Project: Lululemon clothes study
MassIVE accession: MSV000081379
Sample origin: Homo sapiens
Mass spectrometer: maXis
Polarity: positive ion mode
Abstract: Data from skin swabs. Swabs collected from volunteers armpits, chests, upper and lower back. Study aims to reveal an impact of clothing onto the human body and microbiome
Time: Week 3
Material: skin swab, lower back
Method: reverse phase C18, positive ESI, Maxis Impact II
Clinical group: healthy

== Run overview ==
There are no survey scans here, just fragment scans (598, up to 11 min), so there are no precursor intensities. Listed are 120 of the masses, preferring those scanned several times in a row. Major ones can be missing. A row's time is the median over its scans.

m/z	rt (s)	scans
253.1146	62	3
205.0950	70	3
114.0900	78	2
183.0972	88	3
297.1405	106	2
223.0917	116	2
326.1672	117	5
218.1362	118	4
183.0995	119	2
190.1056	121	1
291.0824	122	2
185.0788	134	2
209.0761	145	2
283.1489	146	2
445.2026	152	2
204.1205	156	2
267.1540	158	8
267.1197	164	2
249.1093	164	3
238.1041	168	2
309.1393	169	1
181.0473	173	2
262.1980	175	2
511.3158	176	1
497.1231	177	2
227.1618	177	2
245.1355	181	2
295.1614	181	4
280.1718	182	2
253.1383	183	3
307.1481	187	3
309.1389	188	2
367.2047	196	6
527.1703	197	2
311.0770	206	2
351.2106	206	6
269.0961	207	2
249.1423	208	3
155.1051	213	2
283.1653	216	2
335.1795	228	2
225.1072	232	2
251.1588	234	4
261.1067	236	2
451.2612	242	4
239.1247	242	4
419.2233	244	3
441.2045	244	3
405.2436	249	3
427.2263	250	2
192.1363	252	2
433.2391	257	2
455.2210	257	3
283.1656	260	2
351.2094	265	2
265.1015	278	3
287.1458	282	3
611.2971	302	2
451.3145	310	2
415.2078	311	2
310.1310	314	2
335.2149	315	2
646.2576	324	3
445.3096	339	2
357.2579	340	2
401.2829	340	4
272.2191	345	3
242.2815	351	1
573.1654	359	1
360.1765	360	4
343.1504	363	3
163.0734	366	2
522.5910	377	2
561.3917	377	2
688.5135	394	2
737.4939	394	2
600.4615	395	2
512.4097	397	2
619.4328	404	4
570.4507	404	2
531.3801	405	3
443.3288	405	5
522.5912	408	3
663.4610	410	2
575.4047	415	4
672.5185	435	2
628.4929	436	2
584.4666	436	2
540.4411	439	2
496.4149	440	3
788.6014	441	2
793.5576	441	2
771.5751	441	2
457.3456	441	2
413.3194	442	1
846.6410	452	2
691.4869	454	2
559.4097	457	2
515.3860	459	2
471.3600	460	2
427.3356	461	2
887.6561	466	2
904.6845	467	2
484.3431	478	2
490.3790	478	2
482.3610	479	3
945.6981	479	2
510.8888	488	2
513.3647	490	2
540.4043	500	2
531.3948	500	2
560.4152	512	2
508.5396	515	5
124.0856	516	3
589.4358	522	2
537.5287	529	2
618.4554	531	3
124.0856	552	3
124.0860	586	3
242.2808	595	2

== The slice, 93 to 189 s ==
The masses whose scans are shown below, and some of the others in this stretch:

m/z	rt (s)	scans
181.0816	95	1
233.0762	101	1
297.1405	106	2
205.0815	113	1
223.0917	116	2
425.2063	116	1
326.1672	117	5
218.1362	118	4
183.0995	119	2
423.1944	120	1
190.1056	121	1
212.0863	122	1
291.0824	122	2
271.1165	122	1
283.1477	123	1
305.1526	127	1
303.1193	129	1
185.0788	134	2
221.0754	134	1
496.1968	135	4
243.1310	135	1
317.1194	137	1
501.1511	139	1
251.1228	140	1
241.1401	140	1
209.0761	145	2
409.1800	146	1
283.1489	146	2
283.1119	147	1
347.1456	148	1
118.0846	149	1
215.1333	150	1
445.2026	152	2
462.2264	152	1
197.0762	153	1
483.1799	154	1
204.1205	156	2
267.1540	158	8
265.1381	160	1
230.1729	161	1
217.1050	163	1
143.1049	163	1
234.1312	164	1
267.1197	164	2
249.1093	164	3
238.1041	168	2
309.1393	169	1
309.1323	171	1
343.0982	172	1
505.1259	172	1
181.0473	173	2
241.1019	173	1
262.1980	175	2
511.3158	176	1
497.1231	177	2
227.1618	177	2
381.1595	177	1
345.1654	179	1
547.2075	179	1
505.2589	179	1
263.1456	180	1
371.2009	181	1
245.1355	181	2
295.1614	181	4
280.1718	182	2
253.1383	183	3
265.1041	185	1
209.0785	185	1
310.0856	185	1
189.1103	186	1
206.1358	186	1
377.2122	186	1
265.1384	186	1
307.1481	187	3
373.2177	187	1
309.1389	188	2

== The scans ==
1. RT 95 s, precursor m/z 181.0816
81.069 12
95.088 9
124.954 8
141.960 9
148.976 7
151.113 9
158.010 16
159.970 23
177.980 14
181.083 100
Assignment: Best ion formula, uncertain: C8H14NaO3+. This ion alone may not settle the call.

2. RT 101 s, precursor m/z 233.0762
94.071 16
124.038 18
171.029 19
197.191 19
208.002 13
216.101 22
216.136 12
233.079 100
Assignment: Best ion formula, uncertain: C11H14NaO4+. This ion alone may not settle the call.

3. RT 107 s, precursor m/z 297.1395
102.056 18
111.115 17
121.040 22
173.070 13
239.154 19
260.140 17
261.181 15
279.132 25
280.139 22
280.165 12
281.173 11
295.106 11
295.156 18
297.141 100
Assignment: Best ion formula, uncertain: C12H22N2NaO5+. This scan alone may not settle the call.
Peak formulas, by exact mass: 297.141 = precursor | 279.132 = C12H20N2NaO4+ (H2O lost) | 173.070 = C10H9N2O+ | 121.040 = C6H5N2O+ | 111.115 = C8H15+ | 102.056 = C4H8NO2+

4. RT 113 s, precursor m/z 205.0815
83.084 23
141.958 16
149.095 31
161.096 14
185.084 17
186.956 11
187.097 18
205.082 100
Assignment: Best ion formula, uncertain: C10H14NaO3+. This ion alone may not settle the call.

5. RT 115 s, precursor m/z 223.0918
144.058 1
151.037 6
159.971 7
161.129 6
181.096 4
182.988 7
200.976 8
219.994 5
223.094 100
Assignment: Best ion formula, uncertain: C10H16NaO4+. This scan alone may not settle the call.

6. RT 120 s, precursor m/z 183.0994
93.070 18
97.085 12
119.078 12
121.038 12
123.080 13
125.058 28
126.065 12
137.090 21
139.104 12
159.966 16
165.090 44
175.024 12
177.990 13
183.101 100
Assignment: Composition C10H15O3+; not identified further. This scan alone may not settle the call.

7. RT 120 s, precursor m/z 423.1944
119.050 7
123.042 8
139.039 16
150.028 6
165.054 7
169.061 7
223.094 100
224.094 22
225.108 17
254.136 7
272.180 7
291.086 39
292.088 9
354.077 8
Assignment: Best ion formula, uncertain: C20H32NaO8+. This scan alone may not settle the call.
Peak formulas, by exact mass: 291.086 = C13H16NaO6+ | 225.108 = C10H18NaO4+ | 223.094 = C10H16NaO4+ | 169.061 = C10H10NaO+ | 139.039 = C7H7O3+ | 123.042 = C5H8NaO2+ | 119.050 = C8H7O+

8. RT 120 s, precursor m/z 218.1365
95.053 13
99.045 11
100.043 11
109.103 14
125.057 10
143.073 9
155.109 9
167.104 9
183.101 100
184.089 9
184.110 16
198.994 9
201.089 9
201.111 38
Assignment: Ion C10H20NO4+, likely [M+NH4]+ of C10H16O4; structure open. This scan alone may not settle the call.
Possible structures for C10H16O4 [M+NH4]+ (probability): 6,9-dioxo-decanoic acid, CC(=O)CCC(=O)CCCCC(=O)O: 29% | 2-[1-(carboxymethyl)cyclohexyl]acetic acid, O=C(O)CC1(CC(=O)O)CCCCC1: 4% | not listed: 67%
Peak formulas, by exact mass: 201.111 = C10H17O4+ (NH3 lost) | 183.101 = C10H15O3+ (H2O + NH3 lost) | 109.103 = C8H13+ | 99.045 = C5H7O2+

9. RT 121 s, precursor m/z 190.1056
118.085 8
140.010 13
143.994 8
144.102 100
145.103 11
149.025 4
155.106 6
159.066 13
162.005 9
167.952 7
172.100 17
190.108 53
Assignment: Composition C8H16NO4+; not identified further. Class: Carboxylic acids and derivatives. This scan alone may not settle the call.
Peak formulas, by exact mass: 190.108 = precursor | 159.066 = C7H11O4+ (CH5N lost) | 144.102 = C7H14NO2+ (CH2O2 lost) | 118.085 = C5H12NO2+ (C3H4O2 lost)

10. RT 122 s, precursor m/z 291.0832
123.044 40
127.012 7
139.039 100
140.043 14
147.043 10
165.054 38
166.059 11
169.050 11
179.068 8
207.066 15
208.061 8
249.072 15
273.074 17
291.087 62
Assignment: Best ion formula, uncertain: C15H15O6+. Class: Flavonoids.
Possible structures for C15H14O6 [M+H]+ (probability): epicatechin, Oc1cc(O)c2c(c1)OC(c1ccc(O)c(O)c1)C(O)C2: 26% | 2-(2,3-dihydroxyphenyl)-3,4-dihydro-2H-chromene-3,5,7-triol, Oc1cc(O)c2c(c1)OC(c1cccc(O)c1O)C(O)C2: 5% | 2-(4-hydroxyphenyl)-2,4-dihydrochromene-3,3,5,7-tetrol, Oc1ccc(C2Oc3cc(O)cc(O)c3CC2(O)O)cc1: 5% | not listed: 64%
Peak formulas, by exact mass: 291.087 = precursor | 273.074 = C15H13O5+ (H2O lost) | 207.066 = C11H11O4+ (C4H4O2 lost) | 169.050 = C8H9O4+ | 165.054 = C9H9O3+ | 147.043 = C9H7O2+ | 139.039 = C7H7O3+ | 123.044 = C7H7O2+

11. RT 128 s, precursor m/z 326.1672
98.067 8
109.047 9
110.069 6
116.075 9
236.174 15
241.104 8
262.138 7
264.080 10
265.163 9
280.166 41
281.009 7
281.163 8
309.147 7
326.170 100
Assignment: Best ion formula, uncertain: C15H24N3O5+. This scan alone may not settle the call.

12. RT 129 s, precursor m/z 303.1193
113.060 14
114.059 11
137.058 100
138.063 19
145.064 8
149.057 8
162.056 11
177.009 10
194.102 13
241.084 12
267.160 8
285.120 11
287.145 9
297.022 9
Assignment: Composition C17H19O5+; not identified further. This scan alone may not settle the call.
Peak formulas, by exact mass: 241.084 = C15H13O3+ (C2H6O2 lost) | 145.064 = C10H9O+ | 137.058 = C8H9O2+ | 113.060 = C6H9O2+

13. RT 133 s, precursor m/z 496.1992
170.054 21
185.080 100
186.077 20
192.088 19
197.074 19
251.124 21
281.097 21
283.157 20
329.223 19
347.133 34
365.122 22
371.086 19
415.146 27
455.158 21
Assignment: Likely Kelampayoside A, COc1cc(OC2OC(COC3OCC(O)(CO)C3O)C(O)C(O)C2O)cc(OC)c1OC or a close isomer (C20H30O13, [M+NH4]+). This scan alone may not settle the call.
Possible structures for C20H30O13 [M+NH4]+ (probability): Kelampayoside A, COc1cc(OC2OC(COC3OCC(O)(CO)C3O)C(O)C(O)C2O)cc(OC)c1OC: 6% | COc1cc(OC2OC(COC3OCC(O)C(O)C3O)C(O)C(O)C2O)cc(OC)c1OC: 4% | not listed: 90%
Peak formulas, by exact mass: 415.146 = C15H27O13+ (C5H7N lost) | 371.086 = C12H19O13+ | 365.122 = C18H21O8+ | 347.133 = C15H23O9+ | 192.088 = C7H14NO5+ | 186.077 = C8H12NO4+ | 185.080 = C9H13O4+

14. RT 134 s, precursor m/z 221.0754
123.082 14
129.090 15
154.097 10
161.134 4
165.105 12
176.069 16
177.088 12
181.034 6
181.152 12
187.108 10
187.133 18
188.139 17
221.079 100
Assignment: Best ion formula, uncertain: C10H14NaO4+. This ion alone may not settle the call.

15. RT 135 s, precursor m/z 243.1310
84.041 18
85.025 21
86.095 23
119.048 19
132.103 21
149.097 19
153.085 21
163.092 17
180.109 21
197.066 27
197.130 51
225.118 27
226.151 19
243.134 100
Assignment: Composition C11H19N2O4+; not identified further. This scan alone may not settle the call.

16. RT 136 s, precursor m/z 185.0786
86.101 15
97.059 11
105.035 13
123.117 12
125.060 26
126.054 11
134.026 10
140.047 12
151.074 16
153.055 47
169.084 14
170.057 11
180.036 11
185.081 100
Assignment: Composition C9H13O4+; not identified further. This scan alone may not settle the call.

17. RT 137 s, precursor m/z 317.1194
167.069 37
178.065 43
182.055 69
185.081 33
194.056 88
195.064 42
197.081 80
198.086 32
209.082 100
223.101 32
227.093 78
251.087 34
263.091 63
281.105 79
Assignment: Best ion formula, uncertain: C14H21O8+. This scan alone may not settle the call.
Peak formulas, by exact mass: 281.105 = C14H17O6+ (2 H2O lost) | 263.091 = C14H15O5+ (3 H2O lost) | 227.093 = C11H15O5+ (C3H6O3 lost) | 209.082 = C11H13O4+ | 197.081 = C10H13O4+ | 195.064 = C10H11O4+ | 185.081 = C9H13O4+ | 167.069 = C9H11O3+

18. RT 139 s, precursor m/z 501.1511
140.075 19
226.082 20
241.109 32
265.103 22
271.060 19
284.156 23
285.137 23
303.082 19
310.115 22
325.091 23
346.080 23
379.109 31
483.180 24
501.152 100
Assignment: Elutes with scan 13, and the two masses fit one molecule, C20H30O13, as [M+NH4]+ there and [M+Na]+ here. [M+Na]+ of C20H30O13; a weak lead is Kelampayoside A, COc1cc(OC2OC(COC3OCC(O)(CO)C3O)C(O)C(O)C2O)cc(OC)c1OC or something close to it. This ion alone may not settle the call.
Peak formulas, by exact mass: 501.152 = precursor | 303.082 = C14H16NaO6+ | 285.137 = C14H21O6+ | 265.103 = C12H18NaO5+ | 241.109 = C12H17O5+

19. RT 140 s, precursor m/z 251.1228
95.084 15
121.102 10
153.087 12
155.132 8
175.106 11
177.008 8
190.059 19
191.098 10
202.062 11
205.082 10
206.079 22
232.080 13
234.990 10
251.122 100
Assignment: Best ion formula, uncertain: C12H20NaO4+. This scan alone may not settle the call.

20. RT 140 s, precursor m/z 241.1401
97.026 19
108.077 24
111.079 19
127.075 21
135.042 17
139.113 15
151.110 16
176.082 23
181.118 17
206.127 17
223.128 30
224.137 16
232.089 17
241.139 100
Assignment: Mass differences fit H2O to 223.128, C2H4O2 to 181.118.

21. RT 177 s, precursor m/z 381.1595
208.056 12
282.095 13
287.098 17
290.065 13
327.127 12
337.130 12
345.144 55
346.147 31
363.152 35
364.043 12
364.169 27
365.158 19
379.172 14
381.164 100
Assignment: Mass differences fit H2O to 363.152, 3 H2O to 327.127. Candidate ion formulas, none certain: C22H22FN2O3+, score 0.12; C22H25N2O2S+, score 0.09.

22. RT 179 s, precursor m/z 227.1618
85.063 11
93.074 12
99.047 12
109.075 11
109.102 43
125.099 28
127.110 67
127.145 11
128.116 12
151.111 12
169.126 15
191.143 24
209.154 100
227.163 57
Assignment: Ion C13H23O3+, likely [M+H]+ of C13H22O3; structure open. This scan alone may not settle the call.
Peak formulas, by exact mass: 227.163 = precursor | 209.154 = C13H21O2+ (H2O lost) | 191.143 = C13H19O+ (2 H2O lost) | 151.111 = C10H15O+ (C3H8O2 lost) | 109.102 = C8H13+ | 85.063 = C5H9O+

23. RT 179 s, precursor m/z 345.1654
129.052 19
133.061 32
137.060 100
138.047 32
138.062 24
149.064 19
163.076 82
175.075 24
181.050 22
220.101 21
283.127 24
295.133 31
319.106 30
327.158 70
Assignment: Ion C20H25O5+, likely [M+H]+ of C20H24O5; structure open. This scan alone may not settle the call.
Possible structures (probability): Secoisolariciresinol, COc1cc(CC(CO)C(CO)Cc2ccc(O)c(OC)c2)ccc1O as [M+H-H2O]+: 10% | 3,4-Divanillyltetrahydrofuran, COc1cc(CC2COCC2Cc2ccc(O)c(OC)c2)ccc1O as [M+H]+: 5% | C=CCC1CC2(C(C)Cc3ccc(OC)c(O)c3)OCOC2=CC1=O as [M+H]+: 3% | not listed: 82%
Peak formulas, by exact mass: 327.158 = C20H23O4+ (H2O lost) | 295.133 = C19H19O3+ | 181.050 = C9H9O4+ | 175.075 = C11H11O2+ | 163.076 = C10H11O2+ | 137.060 = C8H9O2+

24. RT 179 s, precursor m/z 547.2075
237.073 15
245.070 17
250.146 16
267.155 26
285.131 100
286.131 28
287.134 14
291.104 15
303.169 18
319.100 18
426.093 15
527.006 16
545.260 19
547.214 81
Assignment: Ion C26H36NaO11+, likely [M+Na]+ of C26H36O11; structure open. This ion alone may not settle the call.
Peak formulas, by exact mass: 547.214 = precursor | 303.169 = C20H24NaO+ | 267.155 = C13H24NaO4+

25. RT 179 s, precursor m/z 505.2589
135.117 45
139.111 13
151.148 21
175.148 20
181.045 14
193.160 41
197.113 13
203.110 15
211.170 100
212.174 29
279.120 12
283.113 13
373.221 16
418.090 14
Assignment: Best ion formula, uncertain: C24H41O11+.
Peak formulas, by exact mass: 373.221 = C19H33O7+ | 211.170 = C13H23O2+ | 193.160 = C13H21O+ | 175.148 = C13H19+ | 151.148 = C11H19+ | 139.111 = C9H15O+ | 135.117 = C10H15+

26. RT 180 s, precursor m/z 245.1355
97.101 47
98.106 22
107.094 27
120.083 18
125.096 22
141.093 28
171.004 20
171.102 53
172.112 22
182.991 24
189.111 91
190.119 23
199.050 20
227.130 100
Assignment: Low-mass fragments fit 97.101 C7H13+. Candidate ion formulas, none certain: C12H21O5+, score 0.10.

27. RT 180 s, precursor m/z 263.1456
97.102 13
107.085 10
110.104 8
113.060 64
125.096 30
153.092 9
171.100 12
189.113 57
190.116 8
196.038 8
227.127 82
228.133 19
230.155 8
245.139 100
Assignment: Ion C12H23O6+, likely [M+H]+ of C12H22O6; structure open.
Peak formulas, by exact mass: 245.139 = C12H21O5+ (H2O lost) | 227.127 = C12H19O4+ (2 H2O lost) | 189.113 = C9H17O4+ (C3H6O2 lost) | 153.092 = C9H13O2+ | 125.096 = C8H13O+ | 113.060 = C6H9O2+ | 107.085 = C8H11+ | 97.102 = C7H13+

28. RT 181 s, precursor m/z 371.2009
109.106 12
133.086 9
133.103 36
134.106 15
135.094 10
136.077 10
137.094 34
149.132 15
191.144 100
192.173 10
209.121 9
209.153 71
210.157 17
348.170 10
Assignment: Unknown.

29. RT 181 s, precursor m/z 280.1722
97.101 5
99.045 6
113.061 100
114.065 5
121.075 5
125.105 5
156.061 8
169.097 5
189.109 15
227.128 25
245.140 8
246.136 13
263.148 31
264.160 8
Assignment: Appears at about the same time as scan 27, and together they fit one molecule, C12H22O6, as [M+H]+ there and [M+NH4]+ here. So this ion is probably C12H26NO6+.
Peak formulas, by exact mass: 263.148 = C12H23O6+ (NH3 lost) | 246.136 = C11H20NO5+ | 245.140 = C12H21O5+ (H2O + NH3 lost) | 227.128 = C12H19O4+ (2 H2O + NH3 lost) | 113.061 = C6H9O2+ | 99.045 = C5H7O2+ | 97.101 = C7H13+

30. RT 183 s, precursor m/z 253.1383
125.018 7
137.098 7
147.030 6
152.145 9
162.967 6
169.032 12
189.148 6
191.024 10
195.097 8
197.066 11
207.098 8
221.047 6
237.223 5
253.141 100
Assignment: Best ion formula, uncertain: C12H22NaO4+. This scan alone may not settle the call.

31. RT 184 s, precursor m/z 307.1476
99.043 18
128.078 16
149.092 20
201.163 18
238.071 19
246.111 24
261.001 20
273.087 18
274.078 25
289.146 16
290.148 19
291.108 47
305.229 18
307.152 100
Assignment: Best ion formula, uncertain: C15H24NaO5+. This ion alone may not settle the call. Some main peaks are unassigned, so the spectrum may be mixed.

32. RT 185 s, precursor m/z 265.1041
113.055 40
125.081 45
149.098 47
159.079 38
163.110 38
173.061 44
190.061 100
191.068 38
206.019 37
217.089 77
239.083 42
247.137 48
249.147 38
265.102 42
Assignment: Composition C14H17O5+; not identified further. This scan alone may not settle the call.

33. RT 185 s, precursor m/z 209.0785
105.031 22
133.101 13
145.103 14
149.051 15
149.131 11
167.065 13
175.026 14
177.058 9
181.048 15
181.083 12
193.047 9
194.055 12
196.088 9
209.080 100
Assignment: Composition C11H13O4+; not identified further. This scan alone may not settle the call.

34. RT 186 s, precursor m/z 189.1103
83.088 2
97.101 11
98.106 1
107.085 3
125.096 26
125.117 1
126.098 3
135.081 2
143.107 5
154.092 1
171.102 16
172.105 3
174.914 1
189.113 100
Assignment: Azelaic acid, C9H16O4, [M+H]+, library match (level 2). SMILES C(CCCCCC(=O)O)CC(=O)O In shorthand, FA 9:1;O2. Belongs to Fatty Acyls.
Peak formulas, by exact mass: 189.113 = precursor | 171.102 = C9H15O3+ (H2O lost) | 143.107 = C8H15O2+ (CH2O2 lost) | 135.081 = C9H11O+ (3 H2O lost) | 125.096 = C8H13O+ (CH2O2 + H2O lost) | 107.085 = C8H11+ | 97.101 = C7H13+ (C2H4O4 lost)

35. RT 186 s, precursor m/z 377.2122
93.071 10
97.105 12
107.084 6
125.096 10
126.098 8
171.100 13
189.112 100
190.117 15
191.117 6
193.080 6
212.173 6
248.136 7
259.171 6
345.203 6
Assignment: Elutes with scan 34, and the two masses fit one molecule, C9H16O4, as [M+H]+ there and [2M+H]+ here. Tentatively Azelaic acid, O=C(O)CCCCCCCC(=O)O (C9H16O4, [2M+H]+). This ion alone may not settle the call.
Peak formulas, by exact mass: 259.171 = C17H23O2+ | 189.112 = C9H17O4+ | 171.100 = C9H15O3+ | 125.096 = C8H13O+ | 107.084 = C8H11+ | 93.071 = C7H9+

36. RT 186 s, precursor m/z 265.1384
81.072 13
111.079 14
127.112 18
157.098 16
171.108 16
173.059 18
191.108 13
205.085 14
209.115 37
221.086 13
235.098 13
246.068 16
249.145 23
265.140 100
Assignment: Best ion formula, uncertain: C13H22NaO4+. This ion alone may not settle the call.

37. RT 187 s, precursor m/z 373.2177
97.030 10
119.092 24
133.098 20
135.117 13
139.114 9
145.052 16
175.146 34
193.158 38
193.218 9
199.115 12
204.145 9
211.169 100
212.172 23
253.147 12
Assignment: Ion C19H33O7+, likely [M+H]+ of C19H32O7; structure open. This scan alone may not settle the call.
Peak formulas, by exact mass: 211.169 = C13H23O2+ | 193.158 = C13H21O+ | 175.146 = C13H19+ | 135.117 = C10H15+ | 97.030 = C5H5O2+

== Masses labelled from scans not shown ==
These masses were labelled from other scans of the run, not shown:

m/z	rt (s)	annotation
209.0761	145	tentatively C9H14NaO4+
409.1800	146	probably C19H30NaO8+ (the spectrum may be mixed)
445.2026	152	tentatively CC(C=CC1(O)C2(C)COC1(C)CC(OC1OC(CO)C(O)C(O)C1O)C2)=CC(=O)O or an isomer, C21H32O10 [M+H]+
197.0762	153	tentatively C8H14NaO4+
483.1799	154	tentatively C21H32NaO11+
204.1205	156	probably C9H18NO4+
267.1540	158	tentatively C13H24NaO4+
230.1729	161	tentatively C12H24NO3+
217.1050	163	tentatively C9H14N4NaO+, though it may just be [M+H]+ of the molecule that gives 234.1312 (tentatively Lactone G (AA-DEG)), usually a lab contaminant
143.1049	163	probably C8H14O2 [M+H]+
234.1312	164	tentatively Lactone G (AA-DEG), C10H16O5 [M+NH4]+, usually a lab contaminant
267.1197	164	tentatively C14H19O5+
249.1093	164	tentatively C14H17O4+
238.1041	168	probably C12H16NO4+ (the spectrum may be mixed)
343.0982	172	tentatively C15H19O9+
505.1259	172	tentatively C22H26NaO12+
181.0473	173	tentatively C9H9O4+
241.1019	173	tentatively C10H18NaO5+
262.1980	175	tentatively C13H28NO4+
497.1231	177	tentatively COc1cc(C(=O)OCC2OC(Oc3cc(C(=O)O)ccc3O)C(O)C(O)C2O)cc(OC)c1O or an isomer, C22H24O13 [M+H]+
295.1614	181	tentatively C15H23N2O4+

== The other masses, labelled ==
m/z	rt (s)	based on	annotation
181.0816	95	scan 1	tentatively C8H14NaO3+
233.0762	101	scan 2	tentatively C11H14NaO4+
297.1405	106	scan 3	tentatively C12H22N2NaO5+
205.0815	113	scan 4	tentatively C10H14NaO3+
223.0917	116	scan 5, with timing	probably [M+Na]+ of the molecule that gives 218.1362 (C10H16O4)
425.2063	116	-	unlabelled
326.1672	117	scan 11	tentatively C15H24N3O5+
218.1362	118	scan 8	probably C10H16O4 [M+NH4]+
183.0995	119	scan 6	probably C10H15O3+
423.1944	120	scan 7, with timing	probably [2M+Na]+ of the molecule that gives 218.1362 (C10H16O4)
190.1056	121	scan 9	probably C8H16NO4+
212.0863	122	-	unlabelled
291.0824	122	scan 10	tentatively C15H15O6+
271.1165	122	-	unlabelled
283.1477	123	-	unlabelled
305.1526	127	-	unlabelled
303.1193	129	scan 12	probably C17H19O5+
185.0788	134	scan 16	probably C9H13O4+
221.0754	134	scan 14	tentatively C10H14NaO4+
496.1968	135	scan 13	likely Kelampayoside A or an isomer, C20H30O13 [M+NH4]+
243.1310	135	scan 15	probably C11H19N2O4+
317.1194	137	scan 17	tentatively C14H21O8+
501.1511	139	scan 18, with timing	probably [M+Na]+ of the molecule that gives 496.1968 (likely Kelampayoside A or an isomer)
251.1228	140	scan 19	tentatively C12H20NaO4+
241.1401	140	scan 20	unlabelled
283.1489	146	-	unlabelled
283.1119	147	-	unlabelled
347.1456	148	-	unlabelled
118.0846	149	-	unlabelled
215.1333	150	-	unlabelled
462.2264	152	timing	probably [M+NH4]+ of the molecule that gives 445.2026 (C21H32O10)
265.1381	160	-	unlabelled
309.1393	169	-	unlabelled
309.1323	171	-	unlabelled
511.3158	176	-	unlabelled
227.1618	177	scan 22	probably C13H22O3 [M+H]+
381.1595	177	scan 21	unlabelled
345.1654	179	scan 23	probably C20H24O5 [M+H]+
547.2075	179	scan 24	probably C26H36O11 [M+Na]+
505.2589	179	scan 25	tentatively C24H41O11+
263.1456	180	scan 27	probably C12H22O6 [M+H]+
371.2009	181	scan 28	unlabelled
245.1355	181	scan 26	unlabelled
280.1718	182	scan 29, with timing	probably [M+NH4]+ of the molecule that gives 263.1456 (C12H22O6)
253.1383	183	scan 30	tentatively C12H22NaO4+
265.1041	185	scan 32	probably C14H17O5+
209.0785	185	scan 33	probably C11H13O4+
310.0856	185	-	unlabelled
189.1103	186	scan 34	putatively Azelaic acid, C9H16O4 [M+H]+
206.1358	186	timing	probably [M+NH4]+ of the molecule that gives 189.1103 (putatively Azelaic acid)
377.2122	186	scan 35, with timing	probably [2M+H]+ of the molecule that gives 189.1103 (putatively Azelaic acid)
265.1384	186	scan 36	tentatively C13H22NaO4+
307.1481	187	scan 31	tentatively C15H24NaO5+ (the spectrum may be mixed)
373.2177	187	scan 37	probably C19H32O7 [M+H]+
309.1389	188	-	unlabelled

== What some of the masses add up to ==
- At 118 s, 3 masses probably come from one molecule, C10H16O4: 218.1362 [M+NH4]+, 223.0917 [M+Na]+ and 423.1944 [2M+Na]+.
- At 135 s, 2 masses probably come from one molecule, likely Kelampayoside A or an isomer (C20H30O13): 496.1968 [M+NH4]+ and 501.1511 [M+Na]+.
- At 152 s, 2 masses probably come from one molecule, tentatively CC(C=CC1(O)C2(C)COC1(C)CC(OC1OC(CO)C(O)C(O)C1O)C2)=CC(=O)O or an isomer (C21H32O10): 445.2026 [M+H]+ and 462.2264 [M+NH4]+.
- At 180 s, 2 masses probably come from one molecule, C12H22O6: 263.1456 [M+H]+ and 280.1718 [M+NH4]+.
- At 186 s, 3 masses probably come from one molecule, putatively Azelaic acid (C9H16O4): 189.1103 [M+H]+, 206.1358 [M+NH4]+ and 377.2122 [2M+H]+.